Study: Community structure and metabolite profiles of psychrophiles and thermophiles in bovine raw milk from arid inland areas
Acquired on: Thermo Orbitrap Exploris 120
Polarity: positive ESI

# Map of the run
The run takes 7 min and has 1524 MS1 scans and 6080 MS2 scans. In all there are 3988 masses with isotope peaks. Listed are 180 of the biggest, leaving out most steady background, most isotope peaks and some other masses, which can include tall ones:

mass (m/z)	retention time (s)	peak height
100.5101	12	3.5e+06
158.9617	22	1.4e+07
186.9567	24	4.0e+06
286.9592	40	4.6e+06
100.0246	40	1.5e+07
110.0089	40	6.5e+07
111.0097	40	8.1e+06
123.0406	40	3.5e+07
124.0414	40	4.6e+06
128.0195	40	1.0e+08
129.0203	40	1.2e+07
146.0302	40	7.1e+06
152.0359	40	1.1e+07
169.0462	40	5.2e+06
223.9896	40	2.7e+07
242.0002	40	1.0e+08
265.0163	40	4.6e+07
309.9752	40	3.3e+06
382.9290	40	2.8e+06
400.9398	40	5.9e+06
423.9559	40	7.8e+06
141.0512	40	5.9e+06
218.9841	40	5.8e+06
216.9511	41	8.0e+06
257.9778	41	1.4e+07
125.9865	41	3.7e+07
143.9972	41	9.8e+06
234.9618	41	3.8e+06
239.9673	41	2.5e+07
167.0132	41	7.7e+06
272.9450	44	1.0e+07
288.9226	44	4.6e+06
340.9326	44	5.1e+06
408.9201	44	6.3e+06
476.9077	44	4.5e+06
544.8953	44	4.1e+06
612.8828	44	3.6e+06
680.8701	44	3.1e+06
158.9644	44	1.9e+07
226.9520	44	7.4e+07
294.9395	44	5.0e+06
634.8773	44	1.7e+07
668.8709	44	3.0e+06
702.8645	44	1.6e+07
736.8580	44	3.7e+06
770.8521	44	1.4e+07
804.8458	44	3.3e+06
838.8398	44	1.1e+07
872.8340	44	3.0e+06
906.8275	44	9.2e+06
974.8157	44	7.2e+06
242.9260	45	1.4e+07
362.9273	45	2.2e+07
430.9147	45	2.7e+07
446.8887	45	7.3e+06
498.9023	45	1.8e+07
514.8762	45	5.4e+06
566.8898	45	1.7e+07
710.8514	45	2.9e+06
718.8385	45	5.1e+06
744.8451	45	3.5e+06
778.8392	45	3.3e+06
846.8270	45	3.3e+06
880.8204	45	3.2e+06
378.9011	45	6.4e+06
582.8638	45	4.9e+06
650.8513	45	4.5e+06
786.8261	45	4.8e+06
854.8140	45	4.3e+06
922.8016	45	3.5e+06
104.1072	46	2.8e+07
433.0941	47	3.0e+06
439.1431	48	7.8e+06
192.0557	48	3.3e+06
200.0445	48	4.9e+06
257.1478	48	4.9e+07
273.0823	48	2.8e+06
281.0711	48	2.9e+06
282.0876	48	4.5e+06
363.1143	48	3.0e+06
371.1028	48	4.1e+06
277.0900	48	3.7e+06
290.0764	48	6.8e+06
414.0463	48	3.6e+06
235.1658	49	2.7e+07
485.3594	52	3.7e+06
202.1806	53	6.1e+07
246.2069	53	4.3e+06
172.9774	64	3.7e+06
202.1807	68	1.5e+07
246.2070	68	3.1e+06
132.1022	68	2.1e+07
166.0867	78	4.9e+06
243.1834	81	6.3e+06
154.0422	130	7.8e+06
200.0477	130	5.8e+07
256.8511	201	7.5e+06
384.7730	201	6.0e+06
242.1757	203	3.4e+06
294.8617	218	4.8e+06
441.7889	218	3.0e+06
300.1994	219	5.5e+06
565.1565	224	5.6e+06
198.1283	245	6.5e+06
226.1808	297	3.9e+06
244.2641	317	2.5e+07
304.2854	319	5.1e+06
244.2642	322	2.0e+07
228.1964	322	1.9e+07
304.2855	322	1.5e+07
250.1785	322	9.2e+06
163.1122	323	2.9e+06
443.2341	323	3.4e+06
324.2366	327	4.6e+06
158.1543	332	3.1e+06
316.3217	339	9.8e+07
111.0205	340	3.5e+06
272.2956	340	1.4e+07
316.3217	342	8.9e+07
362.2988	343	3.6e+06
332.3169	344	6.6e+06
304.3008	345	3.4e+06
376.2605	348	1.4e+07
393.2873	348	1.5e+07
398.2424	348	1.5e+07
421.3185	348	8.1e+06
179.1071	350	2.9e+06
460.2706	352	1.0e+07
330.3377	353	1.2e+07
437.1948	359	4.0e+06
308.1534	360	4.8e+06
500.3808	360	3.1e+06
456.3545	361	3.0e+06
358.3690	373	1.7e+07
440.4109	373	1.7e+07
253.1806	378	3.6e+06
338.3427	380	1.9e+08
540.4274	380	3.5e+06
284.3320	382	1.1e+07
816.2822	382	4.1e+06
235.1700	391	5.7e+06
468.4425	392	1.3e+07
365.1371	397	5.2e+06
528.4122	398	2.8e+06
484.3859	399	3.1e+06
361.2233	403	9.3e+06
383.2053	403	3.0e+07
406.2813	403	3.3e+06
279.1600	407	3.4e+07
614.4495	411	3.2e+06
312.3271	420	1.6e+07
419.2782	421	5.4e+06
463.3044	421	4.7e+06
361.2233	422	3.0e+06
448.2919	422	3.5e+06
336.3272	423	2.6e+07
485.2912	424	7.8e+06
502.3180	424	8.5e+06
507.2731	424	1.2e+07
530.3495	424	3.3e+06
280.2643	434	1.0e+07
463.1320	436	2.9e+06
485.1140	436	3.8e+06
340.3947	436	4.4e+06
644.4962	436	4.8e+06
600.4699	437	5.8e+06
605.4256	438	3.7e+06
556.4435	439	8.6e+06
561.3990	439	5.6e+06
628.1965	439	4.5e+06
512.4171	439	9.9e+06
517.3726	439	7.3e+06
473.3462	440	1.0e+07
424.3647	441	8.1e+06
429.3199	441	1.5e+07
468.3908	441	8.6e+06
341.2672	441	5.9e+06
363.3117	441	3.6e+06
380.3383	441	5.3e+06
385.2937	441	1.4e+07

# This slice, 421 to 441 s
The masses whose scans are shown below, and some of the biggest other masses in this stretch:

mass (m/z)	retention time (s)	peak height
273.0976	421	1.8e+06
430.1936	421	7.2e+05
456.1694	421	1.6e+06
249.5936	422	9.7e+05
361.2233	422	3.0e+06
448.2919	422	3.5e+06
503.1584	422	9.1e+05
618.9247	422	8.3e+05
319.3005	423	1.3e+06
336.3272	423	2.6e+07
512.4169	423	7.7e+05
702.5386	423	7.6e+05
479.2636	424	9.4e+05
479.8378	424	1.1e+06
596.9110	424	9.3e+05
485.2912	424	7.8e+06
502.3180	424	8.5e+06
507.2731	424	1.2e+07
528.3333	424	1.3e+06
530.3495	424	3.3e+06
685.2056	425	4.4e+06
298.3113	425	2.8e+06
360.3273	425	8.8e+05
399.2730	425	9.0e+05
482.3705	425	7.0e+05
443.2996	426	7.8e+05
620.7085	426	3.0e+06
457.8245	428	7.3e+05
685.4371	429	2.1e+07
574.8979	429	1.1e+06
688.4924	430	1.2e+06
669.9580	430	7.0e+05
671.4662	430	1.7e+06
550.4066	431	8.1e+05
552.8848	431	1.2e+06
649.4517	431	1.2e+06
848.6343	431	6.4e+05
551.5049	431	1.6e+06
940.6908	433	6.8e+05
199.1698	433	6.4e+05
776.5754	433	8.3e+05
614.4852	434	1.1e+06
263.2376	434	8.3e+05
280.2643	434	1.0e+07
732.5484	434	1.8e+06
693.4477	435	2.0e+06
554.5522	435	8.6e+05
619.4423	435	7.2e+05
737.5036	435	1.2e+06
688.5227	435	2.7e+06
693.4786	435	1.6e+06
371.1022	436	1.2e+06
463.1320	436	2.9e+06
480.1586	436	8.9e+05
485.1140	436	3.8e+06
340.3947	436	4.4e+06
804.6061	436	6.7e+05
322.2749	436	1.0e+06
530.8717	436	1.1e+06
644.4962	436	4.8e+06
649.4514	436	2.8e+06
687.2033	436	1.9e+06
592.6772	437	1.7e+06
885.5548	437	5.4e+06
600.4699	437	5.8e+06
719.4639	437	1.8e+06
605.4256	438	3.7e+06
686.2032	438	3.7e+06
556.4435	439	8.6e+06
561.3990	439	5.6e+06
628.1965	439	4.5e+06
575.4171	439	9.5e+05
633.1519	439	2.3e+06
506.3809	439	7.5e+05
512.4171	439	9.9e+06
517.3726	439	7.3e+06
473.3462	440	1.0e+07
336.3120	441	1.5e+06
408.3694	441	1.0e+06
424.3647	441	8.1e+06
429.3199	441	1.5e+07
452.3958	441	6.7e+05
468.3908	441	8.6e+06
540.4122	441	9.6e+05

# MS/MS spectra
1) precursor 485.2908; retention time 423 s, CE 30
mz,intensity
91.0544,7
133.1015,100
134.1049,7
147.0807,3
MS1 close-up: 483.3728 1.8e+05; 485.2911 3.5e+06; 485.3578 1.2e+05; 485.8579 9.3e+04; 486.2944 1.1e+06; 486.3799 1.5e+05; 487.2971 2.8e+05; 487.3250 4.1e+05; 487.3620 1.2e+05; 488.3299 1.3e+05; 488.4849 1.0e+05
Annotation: [M+H]+ of C29H40O6; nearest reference CCCc1ccc(C2OC(C(O)CO)C3OC(c4ccc(CCC)cc4)OC(CCC)C3O2)cc1, or a close isomer.
Peaks:
91.0544 C7H7+
133.1015 C10H13+
147.0807 C10H11O+

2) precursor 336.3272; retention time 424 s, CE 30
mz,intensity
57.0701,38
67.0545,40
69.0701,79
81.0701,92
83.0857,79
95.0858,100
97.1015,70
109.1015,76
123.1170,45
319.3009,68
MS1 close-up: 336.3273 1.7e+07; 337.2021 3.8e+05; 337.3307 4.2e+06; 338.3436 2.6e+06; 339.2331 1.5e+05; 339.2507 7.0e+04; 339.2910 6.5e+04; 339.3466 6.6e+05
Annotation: Tentatively the lipid FA 22:2 amide (C22H41NO, [M+H]+).
Peaks:
57.0701 C4H9+
67.0545 C5H7+
69.0701 C5H9+
81.0701 C6H9+
83.0857 C6H11+
95.0858 C7H11+
97.1015 C7H13+
109.1015 C8H13+
123.1170 C9H15+
319.3009 C22H39O+

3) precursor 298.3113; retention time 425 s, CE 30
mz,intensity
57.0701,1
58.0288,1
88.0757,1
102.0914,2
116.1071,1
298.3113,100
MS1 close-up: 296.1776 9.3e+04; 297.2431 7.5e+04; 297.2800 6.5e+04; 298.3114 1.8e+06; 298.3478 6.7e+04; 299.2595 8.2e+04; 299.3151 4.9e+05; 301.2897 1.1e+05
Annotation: C19H40NO+; most likely C19H39NO as [M+H]+. No structure assigned.
Chance of each structure for C19H39NO [M+H]+:
N-methyloctadecanamide, CCCCCCCCCCCCCCCCCC(=O)NC: 0.43
not listed: 0.57
Peaks:
57.0701 C4H9+
58.0288 C2H4NO+
88.0757 C4H10NO+
102.0914 C5H12NO+
116.1071 C6H14NO+
298.3113 precursor

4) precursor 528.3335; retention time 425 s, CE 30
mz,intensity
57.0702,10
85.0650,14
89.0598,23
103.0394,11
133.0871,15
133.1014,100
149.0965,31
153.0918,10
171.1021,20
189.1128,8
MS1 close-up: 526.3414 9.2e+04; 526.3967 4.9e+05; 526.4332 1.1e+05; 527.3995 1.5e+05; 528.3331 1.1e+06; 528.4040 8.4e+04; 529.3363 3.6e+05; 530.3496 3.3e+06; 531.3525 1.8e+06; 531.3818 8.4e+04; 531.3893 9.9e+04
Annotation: Ion formula probably C31H46NO6+.
Peaks:
57.0702 C4H9+
85.0650 C5H9O+
103.0394 C4H7O3+
133.1014 C10H13+
149.0965 C10H13O+
153.0918 C9H13O2+
171.1021 C9H15O3+
189.1128 C9H17O4+

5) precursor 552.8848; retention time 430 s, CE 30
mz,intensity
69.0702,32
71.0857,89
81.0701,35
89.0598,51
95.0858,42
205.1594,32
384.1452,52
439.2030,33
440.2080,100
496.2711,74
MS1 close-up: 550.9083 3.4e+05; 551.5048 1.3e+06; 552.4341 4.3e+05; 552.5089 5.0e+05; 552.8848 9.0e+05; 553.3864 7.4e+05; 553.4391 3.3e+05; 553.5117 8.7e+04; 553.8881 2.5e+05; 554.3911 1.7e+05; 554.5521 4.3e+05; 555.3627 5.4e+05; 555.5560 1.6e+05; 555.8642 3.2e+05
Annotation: Fragments with one fitting formula: 95.0858 C7H11+, 89.0598 C4H9O2+, 81.0701 C6H9+, 71.0857 C5H11+, 69.0702 C5H9+. Often a marker: 89.0598 (polyethylene glycol unit); isomers are possible. No confident formula. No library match. The spectrum may be mixed.

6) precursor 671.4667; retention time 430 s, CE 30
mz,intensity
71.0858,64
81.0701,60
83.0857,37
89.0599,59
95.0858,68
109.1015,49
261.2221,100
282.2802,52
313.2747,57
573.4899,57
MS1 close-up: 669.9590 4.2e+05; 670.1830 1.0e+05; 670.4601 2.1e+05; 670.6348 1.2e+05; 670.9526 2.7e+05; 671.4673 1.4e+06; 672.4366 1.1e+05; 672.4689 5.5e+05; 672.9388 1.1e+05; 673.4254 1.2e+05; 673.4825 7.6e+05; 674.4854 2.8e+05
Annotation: [M+H]+ of PA 34:3, C37H67O8P.
Peaks:
71.0858 C5H11+
81.0701 C6H9+
83.0857 C6H11+
95.0858 C7H11+
109.1015 C8H13+
261.2221 C18H29O+
313.2747 C19H37O3+
573.4899 C37H65O4+

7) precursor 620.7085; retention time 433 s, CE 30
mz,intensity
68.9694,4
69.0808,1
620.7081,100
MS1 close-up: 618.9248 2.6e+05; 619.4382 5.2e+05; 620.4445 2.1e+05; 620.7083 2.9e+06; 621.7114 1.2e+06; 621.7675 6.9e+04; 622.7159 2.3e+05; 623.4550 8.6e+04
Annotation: Likely inorganic or metal-containing ion. This scan alone may not settle the call.

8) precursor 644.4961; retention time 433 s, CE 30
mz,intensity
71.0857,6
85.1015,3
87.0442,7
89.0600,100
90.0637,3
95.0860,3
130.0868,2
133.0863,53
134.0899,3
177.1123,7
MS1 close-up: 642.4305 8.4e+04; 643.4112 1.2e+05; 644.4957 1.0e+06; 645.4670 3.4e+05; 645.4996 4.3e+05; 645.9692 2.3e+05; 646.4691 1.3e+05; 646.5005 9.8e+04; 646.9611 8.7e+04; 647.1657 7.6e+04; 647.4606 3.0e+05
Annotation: C32H70NO11+; most likely C32H66O11 as [M+NH4]+. No structure assigned.
Chance of each structure for C32H66O11 [M+NH4]+:
CCCCCCCCCCCCOCCOCCOCCOCCOCCOCCOCCOCCOCCOCCO: 0.37
CC(C)CC(C)CC(CC(C)C)OCCOCCOCCOCCOCCOCCOCCOCCOCCOCCO: 0.06
CCCCCCCCCCC(C)OCCOCCOCCOCCOCCOCCOCCOCCOCCOCCO (in silico): 0.04
not listed: 0.53
Peaks:
71.0857 C5H11+
87.0442 C4H7O2+
89.0600 C4H9O2+
133.0863 C6H13O3+
177.1123 C8H17O4+

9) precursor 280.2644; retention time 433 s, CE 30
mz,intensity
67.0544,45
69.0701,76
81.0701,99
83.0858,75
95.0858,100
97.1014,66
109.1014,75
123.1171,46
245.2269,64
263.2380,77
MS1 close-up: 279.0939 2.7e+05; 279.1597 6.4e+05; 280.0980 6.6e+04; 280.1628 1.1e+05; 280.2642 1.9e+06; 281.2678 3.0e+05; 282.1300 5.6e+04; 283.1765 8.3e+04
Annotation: Tentatively the lipid FA 18:2 amide (C18H33NO, [M+H]+).
Peaks:
67.0544 C5H7+
69.0701 C5H9+
81.0701 C6H9+
83.0858 C6H11+
95.0858 C7H11+
97.1014 C7H13+
109.1014 C8H13+
123.1171 C9H15+
245.2269 C18H29+
263.2380 C18H31O+

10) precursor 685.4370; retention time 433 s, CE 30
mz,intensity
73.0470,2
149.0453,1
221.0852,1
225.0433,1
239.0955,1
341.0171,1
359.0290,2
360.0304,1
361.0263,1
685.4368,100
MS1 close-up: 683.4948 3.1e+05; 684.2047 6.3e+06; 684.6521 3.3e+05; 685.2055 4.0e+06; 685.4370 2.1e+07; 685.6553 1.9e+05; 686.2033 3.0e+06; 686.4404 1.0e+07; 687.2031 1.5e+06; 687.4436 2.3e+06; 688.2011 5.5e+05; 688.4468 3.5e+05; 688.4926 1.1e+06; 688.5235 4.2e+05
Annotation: Likely siloxane background ion.

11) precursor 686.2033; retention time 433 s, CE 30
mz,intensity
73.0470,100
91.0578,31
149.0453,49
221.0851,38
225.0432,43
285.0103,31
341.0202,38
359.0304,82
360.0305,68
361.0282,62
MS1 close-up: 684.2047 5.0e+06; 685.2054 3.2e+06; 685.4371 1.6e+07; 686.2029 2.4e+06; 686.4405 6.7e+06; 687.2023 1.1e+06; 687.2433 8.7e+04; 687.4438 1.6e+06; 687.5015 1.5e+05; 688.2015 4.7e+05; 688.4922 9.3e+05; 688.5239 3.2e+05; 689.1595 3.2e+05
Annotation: Likely siloxane background ion. The spectrum may be mixed.

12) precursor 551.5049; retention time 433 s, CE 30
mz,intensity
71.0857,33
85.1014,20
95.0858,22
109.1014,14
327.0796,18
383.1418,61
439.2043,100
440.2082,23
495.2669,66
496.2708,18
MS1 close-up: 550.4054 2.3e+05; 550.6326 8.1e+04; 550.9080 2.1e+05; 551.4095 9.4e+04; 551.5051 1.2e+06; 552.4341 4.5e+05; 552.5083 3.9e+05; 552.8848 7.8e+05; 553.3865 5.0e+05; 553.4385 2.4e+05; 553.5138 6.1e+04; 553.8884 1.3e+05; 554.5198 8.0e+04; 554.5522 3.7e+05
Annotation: Composition C35H67O4+; not identified further. Some main peaks are unassigned, so the spectrum may be mixed.

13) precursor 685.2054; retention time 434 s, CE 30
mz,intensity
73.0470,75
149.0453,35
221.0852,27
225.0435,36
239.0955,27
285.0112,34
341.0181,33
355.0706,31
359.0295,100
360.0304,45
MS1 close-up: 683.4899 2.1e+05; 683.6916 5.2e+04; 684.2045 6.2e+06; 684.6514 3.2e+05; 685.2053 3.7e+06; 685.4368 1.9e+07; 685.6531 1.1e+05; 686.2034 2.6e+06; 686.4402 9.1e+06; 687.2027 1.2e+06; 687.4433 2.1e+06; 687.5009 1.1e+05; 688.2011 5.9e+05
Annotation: Likely siloxane background ion. The spectrum may be mixed.

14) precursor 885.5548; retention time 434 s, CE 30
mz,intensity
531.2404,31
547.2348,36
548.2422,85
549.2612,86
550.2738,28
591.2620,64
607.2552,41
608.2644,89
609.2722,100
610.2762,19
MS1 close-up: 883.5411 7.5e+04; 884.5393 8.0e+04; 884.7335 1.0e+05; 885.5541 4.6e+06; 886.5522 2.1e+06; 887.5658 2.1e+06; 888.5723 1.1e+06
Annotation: Ion formula probably C55H73N4O6+.
Peaks:
531.2404 C33H31N4O3+
547.2348 C33H31N4O4+
548.2422 C33H32N4O4+•
591.2620 C35H35N4O5+
607.2552 C35H35N4O6+
608.2644 C35H36N4O6+•
609.2722 C35H37N4O6+

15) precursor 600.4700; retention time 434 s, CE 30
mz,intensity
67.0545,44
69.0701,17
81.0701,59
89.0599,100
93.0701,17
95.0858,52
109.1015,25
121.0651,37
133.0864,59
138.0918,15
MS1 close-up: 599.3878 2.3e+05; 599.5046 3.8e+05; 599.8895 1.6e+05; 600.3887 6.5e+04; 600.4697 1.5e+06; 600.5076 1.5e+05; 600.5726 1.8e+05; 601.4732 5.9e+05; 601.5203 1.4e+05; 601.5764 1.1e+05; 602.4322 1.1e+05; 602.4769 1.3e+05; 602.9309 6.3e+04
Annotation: [M+NH4]+ of C30H62O10; a weak lead is Polidocanol, CCCCCCCCCCCCOCCOCCOCCOCCOCCOCCOCCOCCOCCO or something close to it.
Peaks:
67.0545 C5H7+
69.0701 C5H9+
81.0701 C6H9+
89.0599 C4H9O2+
93.0701 C7H9+
95.0858 C7H11+
109.1015 C8H13+
121.0651 C8H9O+
133.0864 C6H13O3+

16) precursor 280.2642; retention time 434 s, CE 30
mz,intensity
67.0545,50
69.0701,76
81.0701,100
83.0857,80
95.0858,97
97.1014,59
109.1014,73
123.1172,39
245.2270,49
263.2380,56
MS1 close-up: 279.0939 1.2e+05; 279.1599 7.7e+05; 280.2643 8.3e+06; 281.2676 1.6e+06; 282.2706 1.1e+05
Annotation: Tentatively the lipid FA 18:2 amide (C18H33NO, [M+H]+).
Peaks:
67.0545 C5H7+
69.0701 C5H9+
81.0701 C6H9+
83.0857 C6H11+
95.0858 C7H11+
97.1014 C7H13+
109.1014 C8H13+
123.1172 C9H15+
245.2270 C18H29+
263.2380 C18H31O+

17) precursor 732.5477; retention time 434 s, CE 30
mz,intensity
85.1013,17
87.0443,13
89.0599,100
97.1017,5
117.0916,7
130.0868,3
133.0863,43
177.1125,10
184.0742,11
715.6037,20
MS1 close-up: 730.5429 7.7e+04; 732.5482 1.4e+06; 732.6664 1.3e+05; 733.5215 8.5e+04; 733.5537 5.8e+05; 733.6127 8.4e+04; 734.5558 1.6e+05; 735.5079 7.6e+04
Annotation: [M+NH4]+ of C36H74O13; a weak lead is CCCCCCCCCCCCOCCOCCOCCOCCOCCOCCOCCOCCOCCOCCOCCOCCO or something close to it.
Peaks:
85.1013 C6H13+
87.0443 C4H7O2+
89.0599 C4H9O2+
97.1017 C7H13+
117.0916 C6H13O2+
133.0863 C6H13O3+
177.1125 C8H17O4+

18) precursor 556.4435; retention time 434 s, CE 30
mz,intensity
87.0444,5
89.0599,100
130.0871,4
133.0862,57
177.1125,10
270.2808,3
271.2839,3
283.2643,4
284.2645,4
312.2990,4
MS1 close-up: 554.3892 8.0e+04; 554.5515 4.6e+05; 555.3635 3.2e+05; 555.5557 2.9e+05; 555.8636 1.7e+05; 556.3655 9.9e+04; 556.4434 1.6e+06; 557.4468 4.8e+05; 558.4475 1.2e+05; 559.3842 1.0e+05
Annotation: [M+NH4]+ of C28H58O9; a weak lead is Octaethylene glycol monododecyl ether, CCCCCCCCCCCCOCCOCCOCCOCCOCCOCCOCCOCCO or something close to it. Likely class: Organooxygen compounds.
Peaks:
87.0444 C4H7O2+
89.0599 C4H9O2+
133.0862 C6H13O3+
177.1125 C8H17O4+

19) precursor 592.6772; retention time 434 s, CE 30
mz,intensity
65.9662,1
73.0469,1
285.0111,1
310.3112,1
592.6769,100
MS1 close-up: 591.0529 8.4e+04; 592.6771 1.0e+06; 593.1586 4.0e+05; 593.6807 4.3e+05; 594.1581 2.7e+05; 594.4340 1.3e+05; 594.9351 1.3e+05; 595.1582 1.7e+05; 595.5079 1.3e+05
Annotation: Likely siloxane background ion.

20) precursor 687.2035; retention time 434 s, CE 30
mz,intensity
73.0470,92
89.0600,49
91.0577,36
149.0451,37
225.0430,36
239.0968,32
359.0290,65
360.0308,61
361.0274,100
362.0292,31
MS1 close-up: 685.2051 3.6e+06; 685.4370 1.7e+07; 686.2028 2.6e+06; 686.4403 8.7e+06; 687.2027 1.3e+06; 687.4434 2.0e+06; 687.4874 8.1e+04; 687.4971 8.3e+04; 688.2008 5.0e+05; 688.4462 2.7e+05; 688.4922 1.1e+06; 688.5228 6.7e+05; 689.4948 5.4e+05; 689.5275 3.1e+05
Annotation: Likely siloxane background ion. The spectrum may be mixed.

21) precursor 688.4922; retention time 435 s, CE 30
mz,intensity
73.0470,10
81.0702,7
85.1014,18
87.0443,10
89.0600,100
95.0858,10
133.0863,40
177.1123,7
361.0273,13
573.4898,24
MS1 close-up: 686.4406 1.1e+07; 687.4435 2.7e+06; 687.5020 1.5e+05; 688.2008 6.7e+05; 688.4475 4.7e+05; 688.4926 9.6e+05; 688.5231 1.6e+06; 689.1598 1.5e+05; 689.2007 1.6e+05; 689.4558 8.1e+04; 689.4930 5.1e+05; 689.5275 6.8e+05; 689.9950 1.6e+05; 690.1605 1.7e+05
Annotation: Ion formula probably C37H71NO8P+. The spectrum may be mixed.
Peaks:
81.0702 C6H9+
85.1014 C6H13+
87.0443 C4H7O2+
95.0858 C7H11+

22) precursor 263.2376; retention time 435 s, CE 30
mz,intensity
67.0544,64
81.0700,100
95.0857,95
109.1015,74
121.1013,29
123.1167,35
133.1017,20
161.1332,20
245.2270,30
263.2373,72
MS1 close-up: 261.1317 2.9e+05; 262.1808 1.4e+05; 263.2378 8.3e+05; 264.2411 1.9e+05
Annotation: Comes out with scan 9, and the two masses fit one molecule, C18H33NO, as [M+H]+ there and [M+H-NH3]+ here. So this ion is probably C18H31O+.
Peaks:
67.0544 C5H7+
81.0700 C6H9+
95.0857 C7H11+
109.1015 C8H13+
121.1013 C9H13+
123.1167 C9H15+
133.1017 C10H13+
161.1332 C12H17+
245.2270 C18H29+
263.2373 precursor

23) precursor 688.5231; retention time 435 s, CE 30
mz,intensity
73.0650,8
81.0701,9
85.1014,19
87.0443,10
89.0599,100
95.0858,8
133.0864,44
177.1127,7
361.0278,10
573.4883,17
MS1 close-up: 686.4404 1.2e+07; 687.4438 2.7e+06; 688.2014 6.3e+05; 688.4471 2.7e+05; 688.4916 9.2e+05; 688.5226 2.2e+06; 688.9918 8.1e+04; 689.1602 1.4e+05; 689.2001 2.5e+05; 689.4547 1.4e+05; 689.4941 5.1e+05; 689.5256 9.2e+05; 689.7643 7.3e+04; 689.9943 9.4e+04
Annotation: C34H74NO12+; most likely C34H70O12 as [M+NH4]+. No structure assigned.
Chance of each structure for C34H70O12 [M+NH4]+:
CCCCCCCCCCCCOCCOCCOCCOCCOCCOCCOCCOCCOCCOCCOCCO: 0.50
not listed: 0.50
Peaks:
73.0650 C4H9O+
81.0701 C6H9+
85.1014 C6H13+
87.0443 C4H7O2+
89.0599 C4H9O2+
95.0858 C7H11+
133.0864 C6H13O3+
177.1127 C8H17O4+

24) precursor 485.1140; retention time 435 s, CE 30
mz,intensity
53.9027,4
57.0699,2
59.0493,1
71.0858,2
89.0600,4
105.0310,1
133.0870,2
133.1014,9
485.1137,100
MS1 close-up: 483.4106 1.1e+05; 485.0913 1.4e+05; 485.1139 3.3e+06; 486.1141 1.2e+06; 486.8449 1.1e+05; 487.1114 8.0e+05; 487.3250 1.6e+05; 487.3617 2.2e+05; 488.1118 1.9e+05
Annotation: Fragments with one fitting formula: 133.1014 C10H13+, 89.0600 C4H9O2+, 71.0858 C5H11+, 59.0493 C3H7O+, 57.0699 C4H9+. Often a marker: 89.0600 (polyethylene glycol unit); isomers are possible. No confident formula. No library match.

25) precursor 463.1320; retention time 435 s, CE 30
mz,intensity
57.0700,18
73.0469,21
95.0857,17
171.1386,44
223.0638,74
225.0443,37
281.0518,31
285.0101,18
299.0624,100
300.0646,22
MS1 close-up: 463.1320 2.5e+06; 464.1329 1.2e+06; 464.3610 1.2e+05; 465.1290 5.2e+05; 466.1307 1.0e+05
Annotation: Fragments with one fitting formula: 171.1386 C10H19O2+, 95.0857 C7H11+, 57.0700 C4H9+. No confident formula. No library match.

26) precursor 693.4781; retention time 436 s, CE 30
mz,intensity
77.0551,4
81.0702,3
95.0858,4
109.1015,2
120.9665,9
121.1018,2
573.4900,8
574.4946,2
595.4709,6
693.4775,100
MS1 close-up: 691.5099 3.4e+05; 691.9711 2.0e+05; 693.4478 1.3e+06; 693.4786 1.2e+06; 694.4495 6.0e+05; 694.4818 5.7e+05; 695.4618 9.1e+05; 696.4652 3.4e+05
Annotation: Comes out with scan 23, and the two masses fit one molecule, C34H70O12, as [M+NH4]+ there and [M+Na]+ here. That would make the ion C34H70NaO12+.

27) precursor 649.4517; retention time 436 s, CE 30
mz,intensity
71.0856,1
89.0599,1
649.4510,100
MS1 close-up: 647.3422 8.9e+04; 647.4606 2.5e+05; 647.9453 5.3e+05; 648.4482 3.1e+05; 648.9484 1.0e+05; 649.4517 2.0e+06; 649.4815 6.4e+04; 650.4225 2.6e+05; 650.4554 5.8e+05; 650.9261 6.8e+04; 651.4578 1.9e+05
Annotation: Comes out with scan 8, and the two masses fit one molecule, C32H66O11, as [M+NH4]+ there and [M+Na]+ here. So this ion is probably C32H66NaO11+.
Peaks:
71.0856 C5H11+
89.0599 C4H9O2+
649.4510 precursor

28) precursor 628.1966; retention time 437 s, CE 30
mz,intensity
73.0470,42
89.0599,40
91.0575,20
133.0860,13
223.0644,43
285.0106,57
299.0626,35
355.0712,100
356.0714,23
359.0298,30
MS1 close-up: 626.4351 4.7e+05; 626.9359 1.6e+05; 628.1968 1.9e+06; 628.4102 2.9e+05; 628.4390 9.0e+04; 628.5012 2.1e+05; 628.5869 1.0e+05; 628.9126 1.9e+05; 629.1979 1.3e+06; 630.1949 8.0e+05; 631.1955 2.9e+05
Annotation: Fragments with one fitting formula: 133.0860 C6H13O3+, 89.0599 C4H9O2+. Often a marker: 89.0599 (polyethylene glycol unit); isomers are possible. No confident formula. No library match.

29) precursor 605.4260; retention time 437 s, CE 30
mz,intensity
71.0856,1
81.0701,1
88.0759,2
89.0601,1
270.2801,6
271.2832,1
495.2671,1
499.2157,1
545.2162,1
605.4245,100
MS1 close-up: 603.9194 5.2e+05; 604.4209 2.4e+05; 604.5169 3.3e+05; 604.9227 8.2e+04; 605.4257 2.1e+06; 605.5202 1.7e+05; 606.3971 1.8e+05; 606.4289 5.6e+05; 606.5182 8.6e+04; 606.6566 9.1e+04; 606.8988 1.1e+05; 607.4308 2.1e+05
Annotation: Elutes with scan 15, and the two masses fit one molecule, C30H62O10, as [M+NH4]+ there and [M+Na]+ here. The ion is then C30H62NaO10+.

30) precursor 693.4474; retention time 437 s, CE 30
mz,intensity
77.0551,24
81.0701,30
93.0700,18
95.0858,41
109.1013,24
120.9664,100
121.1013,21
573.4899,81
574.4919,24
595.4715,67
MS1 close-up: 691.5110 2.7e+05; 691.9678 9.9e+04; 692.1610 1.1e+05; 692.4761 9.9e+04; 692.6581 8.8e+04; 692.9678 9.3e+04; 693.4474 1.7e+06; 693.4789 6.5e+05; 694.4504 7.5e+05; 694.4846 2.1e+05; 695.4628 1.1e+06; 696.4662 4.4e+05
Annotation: Composition C37H67NaO8P+; not identified further. Likely class: Glycerophospholipids.
Peaks:
81.0701 C6H9+
93.0700 C7H9+
95.0858 C7H11+
109.1013 C8H13+
121.1013 C9H13+
595.4715 C37H64NaO4+

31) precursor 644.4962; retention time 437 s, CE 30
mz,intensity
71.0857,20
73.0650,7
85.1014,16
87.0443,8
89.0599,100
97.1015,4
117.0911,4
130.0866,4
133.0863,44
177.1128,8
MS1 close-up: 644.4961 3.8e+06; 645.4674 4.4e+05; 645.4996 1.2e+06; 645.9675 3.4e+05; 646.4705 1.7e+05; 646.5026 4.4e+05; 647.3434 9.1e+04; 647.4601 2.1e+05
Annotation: [M+NH4]+ of C32H66O11; a weak lead is CCCCCCCCCCCCOCCOCCOCCOCCOCCOCCOCCOCCOCCOCCO or something close to it.
Peaks:
71.0857 C5H11+
73.0650 C4H9O+
85.1014 C6H13+
87.0443 C4H7O2+
89.0599 C4H9O2+
117.0911 C6H13O2+
133.0863 C6H13O3+
177.1128 C8H17O4+

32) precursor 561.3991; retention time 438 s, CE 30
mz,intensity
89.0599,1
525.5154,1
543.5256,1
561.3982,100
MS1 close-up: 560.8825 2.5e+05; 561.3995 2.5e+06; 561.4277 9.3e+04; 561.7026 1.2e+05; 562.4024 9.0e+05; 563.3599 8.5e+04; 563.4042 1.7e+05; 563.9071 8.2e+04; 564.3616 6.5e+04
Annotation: Comes out with scan 18, and together they fit one molecule, C28H58O9, as [M+NH4]+ there and [M+Na]+ here. That would make the ion C28H58NaO9+.

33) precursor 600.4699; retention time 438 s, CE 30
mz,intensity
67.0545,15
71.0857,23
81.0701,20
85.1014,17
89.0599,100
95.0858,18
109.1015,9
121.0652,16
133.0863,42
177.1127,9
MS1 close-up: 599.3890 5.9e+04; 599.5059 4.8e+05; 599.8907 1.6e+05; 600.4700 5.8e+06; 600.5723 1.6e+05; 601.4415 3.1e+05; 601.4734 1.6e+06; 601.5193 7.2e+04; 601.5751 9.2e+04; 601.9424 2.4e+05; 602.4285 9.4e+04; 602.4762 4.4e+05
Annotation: [M+NH4]+ of C30H62O10; a weak lead is Polidocanol, CCCCCCCCCCCCOCCOCCOCCOCCOCCOCCOCCOCCOCCO or something close to it.
Peaks:
67.0545 C5H7+
71.0857 C5H11+
81.0701 C6H9+
85.1014 C6H13+
89.0599 C4H9O2+
95.0858 C7H11+
109.1015 C8H13+
121.0652 C8H9O+
133.0863 C6H13O3+
177.1127 C8H17O4+

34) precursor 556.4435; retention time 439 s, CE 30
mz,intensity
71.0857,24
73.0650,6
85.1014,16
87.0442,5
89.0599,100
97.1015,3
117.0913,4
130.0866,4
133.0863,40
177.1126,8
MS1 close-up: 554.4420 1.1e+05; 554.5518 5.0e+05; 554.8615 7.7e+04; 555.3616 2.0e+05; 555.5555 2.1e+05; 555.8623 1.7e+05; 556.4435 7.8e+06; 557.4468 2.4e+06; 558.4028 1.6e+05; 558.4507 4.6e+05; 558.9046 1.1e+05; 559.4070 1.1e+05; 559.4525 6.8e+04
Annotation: [M+NH4]+ of C28H58O9; probably Octaethylene glycol monododecyl ether, CCCCCCCCCCCCOCCOCCOCCOCCOCCOCCOCCOCCO or a near isomer.
Peaks:
71.0857 C5H11+
73.0650 C4H9O+
85.1014 C6H13+
87.0442 C4H7O2+
89.0599 C4H9O2+
117.0913 C6H13O2+
133.0863 C6H13O3+
177.1126 C8H17O4+

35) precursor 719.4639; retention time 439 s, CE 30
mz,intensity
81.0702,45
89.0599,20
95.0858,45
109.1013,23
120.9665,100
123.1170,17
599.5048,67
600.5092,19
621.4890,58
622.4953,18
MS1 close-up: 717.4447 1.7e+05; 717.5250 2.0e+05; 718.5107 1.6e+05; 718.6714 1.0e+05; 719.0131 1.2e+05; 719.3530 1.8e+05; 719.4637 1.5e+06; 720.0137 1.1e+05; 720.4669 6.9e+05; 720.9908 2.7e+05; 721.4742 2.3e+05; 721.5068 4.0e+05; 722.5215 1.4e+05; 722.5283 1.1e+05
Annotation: Ion formula probably C39H69NaO8P+.

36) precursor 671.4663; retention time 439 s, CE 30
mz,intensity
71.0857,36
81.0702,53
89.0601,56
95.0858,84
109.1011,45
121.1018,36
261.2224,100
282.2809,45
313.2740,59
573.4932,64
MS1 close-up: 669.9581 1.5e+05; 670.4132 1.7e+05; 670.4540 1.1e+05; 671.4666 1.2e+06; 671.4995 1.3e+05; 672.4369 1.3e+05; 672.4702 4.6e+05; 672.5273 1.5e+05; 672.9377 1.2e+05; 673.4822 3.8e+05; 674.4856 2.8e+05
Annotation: C37H68O8P+; most likely C37H67O8P as [M+H]+. No structure assigned.
Peaks:
71.0857 C5H11+
81.0702 C6H9+
95.0858 C7H11+
109.1011 C8H13+
121.1018 C9H13+
261.2224 C18H29O+
313.2740 C19H37O3+

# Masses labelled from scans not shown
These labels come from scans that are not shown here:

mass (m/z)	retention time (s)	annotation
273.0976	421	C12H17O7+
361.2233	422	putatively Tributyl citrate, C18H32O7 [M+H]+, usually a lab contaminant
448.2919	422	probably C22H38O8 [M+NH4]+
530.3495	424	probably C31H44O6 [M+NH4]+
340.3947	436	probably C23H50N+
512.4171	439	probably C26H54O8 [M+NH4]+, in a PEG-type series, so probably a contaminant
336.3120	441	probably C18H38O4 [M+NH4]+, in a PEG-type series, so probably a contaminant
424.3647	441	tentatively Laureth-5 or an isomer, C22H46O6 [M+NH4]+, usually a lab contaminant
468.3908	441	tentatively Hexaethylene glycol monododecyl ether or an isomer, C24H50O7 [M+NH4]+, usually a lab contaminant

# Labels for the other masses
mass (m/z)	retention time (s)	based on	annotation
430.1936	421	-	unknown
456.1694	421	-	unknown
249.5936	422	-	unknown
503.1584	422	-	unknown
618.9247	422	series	likely a PEG-type polymer or detergent, in a series 44.026 Da apart in neutral mass
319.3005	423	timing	probably [M+H-NH3]+ of the molecule that gives 336.3272 (tentatively FA 22:2 amide), usually a lab contaminant
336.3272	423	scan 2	tentatively FA 22:2 amide, C22H41NO [M+H]+, usually a lab contaminant
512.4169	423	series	likely a PEG-type polymer or detergent, in a series 44.026 Da apart in neutral mass
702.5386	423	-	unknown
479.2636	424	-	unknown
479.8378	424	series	likely a PEG-type polymer or detergent, in a series 44.026 Da apart in neutral mass
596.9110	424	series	likely a PEG-type polymer or detergent, in a series 44.026 Da apart in neutral mass
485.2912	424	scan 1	tentatively CCCc1ccc(C2OC(C(O)CO)C3OC(c4ccc(CCC)cc4)OC(CCC)C3O2)cc1 or an isomer, C29H40O6 [M+H]+
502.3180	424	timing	probably [M+NH4]+ of the molecule that gives 485.2912 (C29H40O6)
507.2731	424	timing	probably [M+Na]+ of the molecule that gives 485.2912 (C29H40O6)
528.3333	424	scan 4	tentatively C31H46NO6+
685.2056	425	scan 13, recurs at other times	probably a siloxane background ion (perhaps background, or a peak's tail)
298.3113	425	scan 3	probably C19H39NO [M+H]+
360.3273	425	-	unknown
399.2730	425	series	likely a PEG-type polymer or detergent, in a series 44.026 Da apart in neutral mass
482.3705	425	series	likely a PEG-type polymer or detergent, in a series 44.026 Da apart in neutral mass
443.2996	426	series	likely a PEG-type polymer or detergent, in a series 44.026 Da apart in neutral mass
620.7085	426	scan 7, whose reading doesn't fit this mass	unknown
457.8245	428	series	likely a PEG-type polymer or detergent, in a series 44.026 Da apart in neutral mass
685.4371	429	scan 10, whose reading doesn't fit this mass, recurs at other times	unknown (perhaps background, or a peak's tail)
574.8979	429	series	likely a PEG-type polymer or detergent, in a series 44.026 Da apart in neutral mass
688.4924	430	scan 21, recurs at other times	tentatively C37H71NO8P+ (the spectrum may be mixed) (perhaps background, or a peak's tail)
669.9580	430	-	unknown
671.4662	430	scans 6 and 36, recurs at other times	PA 34:3, C37H67O8P [M+H]+ (perhaps background, or a peak's tail)
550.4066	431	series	likely a PEG-type polymer or detergent, in a series 44.026 Da apart in neutral mass
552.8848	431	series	likely a PEG-type polymer or detergent, in a series 44.026 Da apart in neutral mass
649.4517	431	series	likely a PEG-type polymer or detergent, in a series 44.026 Da apart in neutral mass
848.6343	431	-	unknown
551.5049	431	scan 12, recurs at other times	probably C35H67O4+ (the spectrum may be mixed) (perhaps background, or a peak's tail)
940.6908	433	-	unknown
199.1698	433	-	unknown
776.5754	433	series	likely a PEG-type polymer or detergent, in a series 44.026 Da apart in neutral mass
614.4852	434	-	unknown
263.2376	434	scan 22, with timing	probably [M+H-NH3]+ of the molecule that gives 280.2643 (tentatively FA 18:2 amide)
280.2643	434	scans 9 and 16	tentatively FA 18:2 amide, C18H33NO [M+H]+
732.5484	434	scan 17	tentatively CCCCCCCCCCCCOCCOCCOCCOCCOCCOCCOCCOCCOCCOCCOCCOCCO or an isomer, C36H74O13 [M+NH4]+, usually a lab contaminant
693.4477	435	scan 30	C37H67NaO8P+
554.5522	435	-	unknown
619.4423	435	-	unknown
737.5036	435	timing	probably [M+Na]+ of the molecule that gives 732.5484 (C36H74O13), usually a lab contaminant
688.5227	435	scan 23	probably C34H70O12 [M+NH4]+, in a PEG-type series, so probably a contaminant
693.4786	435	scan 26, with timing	probably [M+Na]+ of the molecule that gives 688.5227 (C34H70O12), in a PEG-type series, so probably a contaminant
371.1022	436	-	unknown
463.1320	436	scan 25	unknown
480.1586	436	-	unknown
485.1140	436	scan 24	unknown
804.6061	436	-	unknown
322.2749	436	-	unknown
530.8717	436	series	likely a PEG-type polymer or detergent, in a series 44.026 Da apart in neutral mass
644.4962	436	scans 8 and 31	tentatively CCCCCCCCCCCCOCCOCCOCCOCCOCCOCCOCCOCCOCCOCCO or an isomer, C32H66O11 [M+NH4]+, usually a lab contaminant
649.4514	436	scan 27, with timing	probably [M+Na]+ of the molecule that gives 644.4962 (tentatively CCCCCCCCCCCCOCCOCCOCCOCCOCCOCCOCCOCCOCCOCCO or an isomer), usually a lab contaminant
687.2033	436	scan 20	probably a siloxane background ion
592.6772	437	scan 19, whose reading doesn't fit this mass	unknown
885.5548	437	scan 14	tentatively C55H73N4O6+
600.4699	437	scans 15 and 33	tentatively Polidocanol or an isomer, C30H62O10 [M+NH4]+, usually a lab contaminant
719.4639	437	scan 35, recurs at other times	tentatively C39H69NaO8P+ (perhaps background, or a peak's tail)
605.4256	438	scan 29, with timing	probably [M+Na]+ of the molecule that gives 600.4699 (tentatively Polidocanol or an isomer), usually a lab contaminant
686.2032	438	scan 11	probably a siloxane background ion
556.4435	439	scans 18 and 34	likely Octaethylene glycol monododecyl ether or an isomer, C28H58O9 [M+NH4]+, usually a lab contaminant
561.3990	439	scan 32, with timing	probably [M+Na]+ of the molecule that gives 556.4435 (likely Octaethylene glycol monododecyl ether or an isomer), usually a lab contaminant
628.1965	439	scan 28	unknown
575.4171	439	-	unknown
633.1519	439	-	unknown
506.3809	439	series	likely a PEG-type polymer or detergent, in a series 44.026 Da apart in neutral mass
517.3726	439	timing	probably [M+Na]+ of the molecule that gives 512.4171 (C26H54O8), in a PEG-type series, so probably a contaminant
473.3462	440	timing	probably [M+Na]+ of the molecule that gives 468.3908 (tentatively Hexaethylene glycol monododecyl ether or an isomer), usually a lab contaminant
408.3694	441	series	likely a PEG-type polymer or detergent, in a series 44.026 Da apart in neutral mass
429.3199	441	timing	probably [M+Na]+ of the molecule that gives 424.3647 (tentatively Laureth-5 or an isomer), usually a lab contaminant
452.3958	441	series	likely a PEG-type polymer or detergent, in a series 44.026 Da apart in neutral mass
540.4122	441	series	likely a PEG-type polymer or detergent, in a series 44.026 Da apart in neutral mass

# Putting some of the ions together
- At 423 s, 2 masses probably come from one molecule, tentatively FA 22:2 amide (C22H41NO), usually a lab contaminant: 336.3272 [M+H]+ and 319.3005 [M+H-NH3]+.
- At 424 s, 3 masses probably come from one molecule, tentatively CCCc1ccc(C2OC(C(O)CO)C3OC(c4ccc(CCC)cc4)OC(CCC)C3O2)cc1 or an isomer (C29H40O6): 485.2912 [M+H]+, 507.2731 [M+Na]+ and 502.3180 [M+NH4]+.
- At 434 s, 2 masses probably come from one molecule, tentatively FA 18:2 amide (C18H33NO): 280.2643 [M+H]+ and 263.2376 [M+H-NH3]+.
- At 434 s, 2 masses probably come from one molecule, tentatively CCCCCCCCCCCCOCCOCCOCCOCCOCCOCCOCCOCCOCCOCCOCCOCCO or an isomer (C36H74O13), usually a lab contaminant: 732.5484 [M+NH4]+ and 737.5036 [M+Na]+.
- At 435 s, 2 masses probably come from one molecule, C34H70O12, in a PEG-type series, so probably a contaminant: 688.5227 [M+NH4]+ and 693.4786 [M+Na]+.
- At 436 s, 2 masses probably come from one molecule, tentatively CCCCCCCCCCCCOCCOCCOCCOCCOCCOCCOCCOCCOCCOCCO or an isomer (C32H66O11), usually a lab contaminant: 644.4962 [M+NH4]+ and 649.4514 [M+Na]+.
- At 437 s, 2 masses probably come from one molecule, tentatively Polidocanol or an isomer (C30H62O10), usually a lab contaminant: 600.4699 [M+NH4]+ and 605.4256 [M+Na]+.
- At 439 s, 2 masses probably come from one molecule, likely Octaethylene glycol monododecyl ether or an isomer (C28H58O9), usually a lab contaminant: 556.4435 [M+NH4]+ and 561.3990 [M+Na]+.
- At 439 s, 2 masses probably come from one molecule, C26H54O8, in a PEG-type series, so probably a contaminant: 512.4171 [M+NH4]+ and 517.3726 [M+Na]+.
- At 441 s, 2 masses probably come from one molecule, tentatively Hexaethylene glycol monododecyl ether or an isomer (C24H50O7), usually a lab contaminant: 468.3908 [M+NH4]+ and 473.3462 [M+Na]+.
- At 441 s, 2 masses probably come from one molecule, tentatively Laureth-5 or an isomer (C22H46O6), usually a lab contaminant: 424.3647 [M+NH4]+ and 429.3199 [M+Na]+.